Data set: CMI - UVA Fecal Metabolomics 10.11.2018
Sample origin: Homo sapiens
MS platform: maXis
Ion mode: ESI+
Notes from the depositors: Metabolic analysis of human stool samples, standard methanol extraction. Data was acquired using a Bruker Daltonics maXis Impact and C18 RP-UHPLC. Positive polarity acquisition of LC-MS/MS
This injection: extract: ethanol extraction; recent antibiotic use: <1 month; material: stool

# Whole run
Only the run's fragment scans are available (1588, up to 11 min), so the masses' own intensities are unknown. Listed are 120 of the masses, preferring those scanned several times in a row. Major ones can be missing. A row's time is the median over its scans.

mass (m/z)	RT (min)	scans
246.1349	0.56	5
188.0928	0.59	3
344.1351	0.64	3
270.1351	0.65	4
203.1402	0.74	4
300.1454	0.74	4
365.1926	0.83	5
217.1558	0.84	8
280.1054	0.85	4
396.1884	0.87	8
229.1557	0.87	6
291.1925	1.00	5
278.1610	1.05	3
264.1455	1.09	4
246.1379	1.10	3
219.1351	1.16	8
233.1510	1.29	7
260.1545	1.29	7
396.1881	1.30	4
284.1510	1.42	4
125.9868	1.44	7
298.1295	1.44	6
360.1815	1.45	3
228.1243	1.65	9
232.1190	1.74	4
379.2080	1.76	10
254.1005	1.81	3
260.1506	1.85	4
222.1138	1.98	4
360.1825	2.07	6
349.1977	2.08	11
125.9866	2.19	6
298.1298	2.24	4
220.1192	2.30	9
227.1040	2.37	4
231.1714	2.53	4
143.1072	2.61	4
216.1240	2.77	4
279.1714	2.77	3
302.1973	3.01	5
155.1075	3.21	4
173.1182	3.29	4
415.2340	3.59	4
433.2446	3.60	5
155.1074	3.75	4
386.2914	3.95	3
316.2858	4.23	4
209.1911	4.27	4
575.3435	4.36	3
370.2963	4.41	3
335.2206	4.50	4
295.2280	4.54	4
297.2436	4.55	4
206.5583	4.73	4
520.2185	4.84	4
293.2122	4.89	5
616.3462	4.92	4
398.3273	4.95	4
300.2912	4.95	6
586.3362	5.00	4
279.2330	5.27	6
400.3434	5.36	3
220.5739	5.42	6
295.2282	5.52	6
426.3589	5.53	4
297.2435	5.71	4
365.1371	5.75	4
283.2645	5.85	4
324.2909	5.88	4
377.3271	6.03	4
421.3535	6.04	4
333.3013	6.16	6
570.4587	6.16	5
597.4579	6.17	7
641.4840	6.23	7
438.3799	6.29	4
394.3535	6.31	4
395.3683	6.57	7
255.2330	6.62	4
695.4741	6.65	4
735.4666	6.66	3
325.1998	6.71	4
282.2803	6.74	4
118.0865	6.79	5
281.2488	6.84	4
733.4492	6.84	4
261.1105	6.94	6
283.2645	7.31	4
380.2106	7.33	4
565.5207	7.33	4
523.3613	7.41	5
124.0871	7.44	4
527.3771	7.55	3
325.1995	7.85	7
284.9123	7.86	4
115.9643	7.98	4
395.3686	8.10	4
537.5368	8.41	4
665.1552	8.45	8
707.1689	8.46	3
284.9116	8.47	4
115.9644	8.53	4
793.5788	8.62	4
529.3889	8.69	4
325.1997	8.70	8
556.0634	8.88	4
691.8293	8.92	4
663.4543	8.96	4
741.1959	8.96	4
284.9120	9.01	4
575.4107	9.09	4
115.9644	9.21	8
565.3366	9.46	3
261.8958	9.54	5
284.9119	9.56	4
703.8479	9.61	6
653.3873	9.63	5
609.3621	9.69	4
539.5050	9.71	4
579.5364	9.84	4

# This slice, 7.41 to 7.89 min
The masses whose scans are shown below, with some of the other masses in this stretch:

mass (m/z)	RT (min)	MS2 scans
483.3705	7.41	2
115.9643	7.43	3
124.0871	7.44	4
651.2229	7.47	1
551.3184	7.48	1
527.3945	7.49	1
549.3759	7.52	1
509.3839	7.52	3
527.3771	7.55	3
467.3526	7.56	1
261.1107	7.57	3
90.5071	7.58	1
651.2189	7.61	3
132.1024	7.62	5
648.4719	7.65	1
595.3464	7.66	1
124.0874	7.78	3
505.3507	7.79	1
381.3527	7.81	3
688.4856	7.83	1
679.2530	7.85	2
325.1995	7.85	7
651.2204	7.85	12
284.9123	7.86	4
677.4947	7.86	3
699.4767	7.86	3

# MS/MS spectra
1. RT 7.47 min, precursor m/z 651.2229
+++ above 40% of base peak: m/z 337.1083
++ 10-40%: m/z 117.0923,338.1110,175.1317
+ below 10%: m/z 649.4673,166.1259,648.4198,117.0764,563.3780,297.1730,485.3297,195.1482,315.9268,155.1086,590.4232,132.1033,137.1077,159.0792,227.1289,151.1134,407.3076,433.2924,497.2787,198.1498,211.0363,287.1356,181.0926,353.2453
Tentative composition C36H36NaO10+.
Peaks: 159.0792 C9H12NaO+; 227.1289 C12H19O4+; 337.1083 C20H17O5+

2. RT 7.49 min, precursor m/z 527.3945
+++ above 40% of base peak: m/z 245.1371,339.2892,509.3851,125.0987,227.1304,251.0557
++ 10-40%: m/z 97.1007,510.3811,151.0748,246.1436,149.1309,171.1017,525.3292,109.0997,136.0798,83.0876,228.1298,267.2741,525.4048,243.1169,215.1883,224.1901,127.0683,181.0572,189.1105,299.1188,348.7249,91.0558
Precursor loses H2O to 509.3851. By mass alone: 97.1007 C7H13+.

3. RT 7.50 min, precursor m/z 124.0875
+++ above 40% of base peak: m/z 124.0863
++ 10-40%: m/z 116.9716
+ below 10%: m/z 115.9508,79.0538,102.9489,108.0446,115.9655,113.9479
Tentative composition C6H10N3+.

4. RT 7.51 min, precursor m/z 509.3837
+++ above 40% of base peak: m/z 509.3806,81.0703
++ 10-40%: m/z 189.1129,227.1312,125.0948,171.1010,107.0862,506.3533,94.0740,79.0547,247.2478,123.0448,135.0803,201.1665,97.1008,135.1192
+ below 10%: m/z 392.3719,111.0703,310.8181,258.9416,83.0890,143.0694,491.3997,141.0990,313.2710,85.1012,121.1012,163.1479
By mass alone: 163.1479 C12H19+, 123.0448 C7H7O2+, 121.1012 C9H13+, 107.0862 C8H11+, 97.1008 C7H13+, 85.1012 C6H13+, 81.0703 C6H9+, 79.0547 C6H7+.

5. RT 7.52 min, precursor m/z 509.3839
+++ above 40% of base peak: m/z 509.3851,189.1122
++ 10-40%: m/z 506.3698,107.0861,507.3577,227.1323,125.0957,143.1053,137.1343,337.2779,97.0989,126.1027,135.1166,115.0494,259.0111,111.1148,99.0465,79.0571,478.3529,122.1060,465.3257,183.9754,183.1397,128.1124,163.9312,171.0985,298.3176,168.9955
By mass alone: 135.1166 C10H15+, 126.1027 C6H12N3+, 107.0861 C8H11+.

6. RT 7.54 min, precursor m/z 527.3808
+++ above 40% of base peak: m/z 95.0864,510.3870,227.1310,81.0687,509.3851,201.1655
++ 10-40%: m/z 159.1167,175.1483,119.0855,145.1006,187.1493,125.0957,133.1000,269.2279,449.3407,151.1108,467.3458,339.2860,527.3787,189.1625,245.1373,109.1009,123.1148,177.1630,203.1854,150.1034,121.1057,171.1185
By mass alone: 159.1167 C12H15+, 119.0855 C9H11+, 109.1009 C8H13+, 95.0864 C7H11+.

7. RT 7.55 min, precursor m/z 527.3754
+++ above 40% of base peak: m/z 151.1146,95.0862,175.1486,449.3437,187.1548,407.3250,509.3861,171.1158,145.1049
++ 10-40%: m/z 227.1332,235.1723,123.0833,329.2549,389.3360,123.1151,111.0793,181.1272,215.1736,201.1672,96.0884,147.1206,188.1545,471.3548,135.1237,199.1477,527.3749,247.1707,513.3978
Tentative composition C33H51O5+. Much of the strong signal is not assigned to this ion.

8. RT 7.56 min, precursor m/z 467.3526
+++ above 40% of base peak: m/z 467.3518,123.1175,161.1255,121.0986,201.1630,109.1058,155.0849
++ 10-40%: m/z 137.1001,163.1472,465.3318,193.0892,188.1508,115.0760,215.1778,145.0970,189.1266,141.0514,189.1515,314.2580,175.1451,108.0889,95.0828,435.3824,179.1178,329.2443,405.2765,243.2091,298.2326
Tentative composition C29H48NaO3+. This ion alone may not settle the call.

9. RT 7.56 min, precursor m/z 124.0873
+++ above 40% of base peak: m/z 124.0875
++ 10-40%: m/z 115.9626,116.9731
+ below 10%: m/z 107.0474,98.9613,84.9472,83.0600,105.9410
Reads as inorganic or metal-containing ion.

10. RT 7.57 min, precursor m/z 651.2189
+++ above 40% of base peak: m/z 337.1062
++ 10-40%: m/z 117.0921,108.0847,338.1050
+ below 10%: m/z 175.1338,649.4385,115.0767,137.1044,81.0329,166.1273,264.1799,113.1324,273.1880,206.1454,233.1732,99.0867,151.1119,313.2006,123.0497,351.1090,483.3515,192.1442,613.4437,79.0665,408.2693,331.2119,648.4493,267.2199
Composition C36H36NaO10+; not identified further.
Peaks: 81.0329 C5H5O+; 117.0921 C6H13O2+; 175.1338 C9H19O3+; 337.1062 C18H18NaO5+

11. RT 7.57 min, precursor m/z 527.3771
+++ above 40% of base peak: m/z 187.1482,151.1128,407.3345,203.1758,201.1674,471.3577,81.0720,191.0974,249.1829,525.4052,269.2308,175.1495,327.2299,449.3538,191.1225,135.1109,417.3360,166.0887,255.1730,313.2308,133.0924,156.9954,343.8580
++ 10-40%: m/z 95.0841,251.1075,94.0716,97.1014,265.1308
Tentative composition C33H51O5+. This scan alone may not settle the call. Much of the strong signal is not assigned to this ion.

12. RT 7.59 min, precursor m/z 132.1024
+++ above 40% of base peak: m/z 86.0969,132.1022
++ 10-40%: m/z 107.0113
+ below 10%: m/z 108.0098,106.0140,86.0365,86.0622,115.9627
Tentatively Leucine, CC(C)CC(N)C(=O)O or a related isomer (C6H13NO2, [M+H]+). Class: Carboxylic acids and derivatives.
Peaks: 86.0969 C5H12N+ (loss of CH2O2); 132.1022 precursor

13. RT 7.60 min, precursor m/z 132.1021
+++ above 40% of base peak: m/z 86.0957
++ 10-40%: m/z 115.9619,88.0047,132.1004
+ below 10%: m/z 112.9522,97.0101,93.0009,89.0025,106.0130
C6H14NO2+; most likely C6H13NO2 as [M+H]+. No structure assigned. Class: Carboxylic acids and derivatives. This scan alone may not settle the call.
Peaks: 86.0957 C5H12N+ (loss of CH2O2)
Possible structures for C6H13NO2 [M+H]+ (probability): Leucine, CC(C)CC(N)C(=O)O, p=47%; Isoleucine, CCC(C)C(N)C(=O)O, p=6%; other, p=47%

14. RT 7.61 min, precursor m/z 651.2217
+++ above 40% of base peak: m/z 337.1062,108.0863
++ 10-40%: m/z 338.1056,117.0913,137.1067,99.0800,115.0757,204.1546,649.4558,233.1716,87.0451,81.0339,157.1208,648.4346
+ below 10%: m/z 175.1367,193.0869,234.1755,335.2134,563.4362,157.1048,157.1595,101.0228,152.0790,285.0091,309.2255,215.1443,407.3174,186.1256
Tentative composition C36H36NaO10+. This scan alone may not settle the call.
Peaks: 81.0339 C5H5O+; 87.0451 C4H7O2+; 99.0800 C6H11O+; 101.0228 C4H5O3+; 115.0757 C6H11O2+; 117.0913 C6H13O2+; 157.1595 C10H21O+; 193.0869 C11H13O3+; 215.1443 C15H19O+; 337.1062 C18H18NaO5+

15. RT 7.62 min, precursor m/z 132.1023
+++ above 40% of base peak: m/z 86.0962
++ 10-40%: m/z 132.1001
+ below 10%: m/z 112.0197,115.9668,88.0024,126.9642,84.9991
Tentatively Leucine, CC(C)CC(N)C(=O)O or a related isomer (C6H13NO2, [M+H]+). Class: Carboxylic acids and derivatives.
Peaks: 86.0962 C5H12N+ (loss of CH2O2)

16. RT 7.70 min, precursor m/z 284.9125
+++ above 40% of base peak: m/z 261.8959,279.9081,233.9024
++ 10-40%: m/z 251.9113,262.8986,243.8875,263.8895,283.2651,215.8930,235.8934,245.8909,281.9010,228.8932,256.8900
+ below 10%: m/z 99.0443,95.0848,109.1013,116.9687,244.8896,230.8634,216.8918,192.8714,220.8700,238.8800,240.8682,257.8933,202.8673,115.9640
Reads as inorganic or metal-containing ion.

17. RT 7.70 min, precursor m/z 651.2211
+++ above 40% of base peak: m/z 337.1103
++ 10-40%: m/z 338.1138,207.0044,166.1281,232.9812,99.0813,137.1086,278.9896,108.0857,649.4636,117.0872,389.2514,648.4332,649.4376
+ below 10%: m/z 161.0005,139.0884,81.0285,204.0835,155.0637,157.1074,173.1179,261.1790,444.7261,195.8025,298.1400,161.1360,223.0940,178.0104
Tentative composition C36H36NaO10+. This scan alone may not settle the call.

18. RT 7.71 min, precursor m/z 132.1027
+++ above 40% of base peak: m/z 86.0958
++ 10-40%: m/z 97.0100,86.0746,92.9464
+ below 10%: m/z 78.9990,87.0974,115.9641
C6H14NO2+; most likely C6H13NO2 as [M+H]+. No structure assigned. Class: Carboxylic acids and derivatives. This scan alone may not settle the call.
Peaks: 86.0958 C5H12N+ (loss of CH2O2)
Possible structures for C6H13NO2 [M+H]+ (probability): Leucine, CC(C)CC(N)C(=O)O, p=34%; Isoleucine, CCC(C)C(N)C(=O)O, p=3%; other, p=63%

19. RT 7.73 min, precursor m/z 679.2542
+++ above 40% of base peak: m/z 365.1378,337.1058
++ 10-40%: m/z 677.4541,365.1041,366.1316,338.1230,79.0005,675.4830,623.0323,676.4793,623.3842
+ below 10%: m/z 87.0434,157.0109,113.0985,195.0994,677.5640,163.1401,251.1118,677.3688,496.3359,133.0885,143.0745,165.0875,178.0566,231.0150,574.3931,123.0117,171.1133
Tentative composition C36H35N6O8+. This scan alone may not settle the call.
Peaks: 87.0434 C4H7O2+; 165.0875 C5H13N2O4+; 171.1133 C8H15N2O2+; 195.0994 C7H11N6O+; 337.1058 C16H13N6O3+; 366.1316 C16H20N3O7+

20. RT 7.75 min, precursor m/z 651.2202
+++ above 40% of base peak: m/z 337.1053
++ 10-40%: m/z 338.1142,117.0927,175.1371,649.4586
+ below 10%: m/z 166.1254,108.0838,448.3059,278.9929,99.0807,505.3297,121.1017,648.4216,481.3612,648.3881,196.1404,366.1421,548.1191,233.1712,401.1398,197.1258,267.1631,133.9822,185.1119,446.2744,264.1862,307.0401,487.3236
Tentative composition C36H36NaO10+. This scan alone may not settle the call.
Peaks: 99.0807 C6H11O+; 121.1017 C9H13+; 337.1053 C18H18NaO5+

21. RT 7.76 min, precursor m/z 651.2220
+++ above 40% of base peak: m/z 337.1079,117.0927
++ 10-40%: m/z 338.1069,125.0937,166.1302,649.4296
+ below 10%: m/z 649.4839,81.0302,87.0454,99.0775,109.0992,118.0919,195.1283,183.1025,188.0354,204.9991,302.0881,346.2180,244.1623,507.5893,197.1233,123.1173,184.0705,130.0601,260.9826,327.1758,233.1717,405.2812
Tentative composition C36H36NaO10+.
Peaks: 123.1173 C9H15+; 125.0937 C6H14NaO+; 183.1025 C10H15O3+; 204.9991 C6H5O8+; 327.1758 C24H23O+; 337.1079 C20H17O5+

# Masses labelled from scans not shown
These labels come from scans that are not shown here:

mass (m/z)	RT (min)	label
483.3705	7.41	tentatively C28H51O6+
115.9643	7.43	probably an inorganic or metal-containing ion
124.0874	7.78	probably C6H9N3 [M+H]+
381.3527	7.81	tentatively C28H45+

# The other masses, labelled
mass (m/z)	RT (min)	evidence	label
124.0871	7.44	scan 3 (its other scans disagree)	tentatively C6H10N3+
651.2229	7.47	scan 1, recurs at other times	tentatively C36H36NaO10+ (perhaps background, or a peak's tail)
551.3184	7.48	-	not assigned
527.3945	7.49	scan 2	not assigned
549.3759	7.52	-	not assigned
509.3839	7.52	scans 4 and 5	not assigned
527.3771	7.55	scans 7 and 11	tentatively C33H51O5+ (the spectrum may be mixed)
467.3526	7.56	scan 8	tentatively C29H48NaO3+
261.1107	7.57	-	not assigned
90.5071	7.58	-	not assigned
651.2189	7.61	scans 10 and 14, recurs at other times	C36H36NaO10+ (perhaps background, or a peak's tail)
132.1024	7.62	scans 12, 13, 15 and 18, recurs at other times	tentatively Leucine or an isomer, C6H13NO2 [M+H]+ (perhaps background, or a peak's tail)
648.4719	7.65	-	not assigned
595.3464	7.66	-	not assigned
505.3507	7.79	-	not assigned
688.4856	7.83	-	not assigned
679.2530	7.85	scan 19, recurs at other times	tentatively C36H35N6O8+ (perhaps background, or a peak's tail)
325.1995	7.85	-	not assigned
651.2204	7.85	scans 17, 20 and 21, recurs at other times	tentatively C36H36NaO10+ (perhaps background, or a peak's tail)
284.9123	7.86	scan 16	probably an inorganic or metal-containing ion
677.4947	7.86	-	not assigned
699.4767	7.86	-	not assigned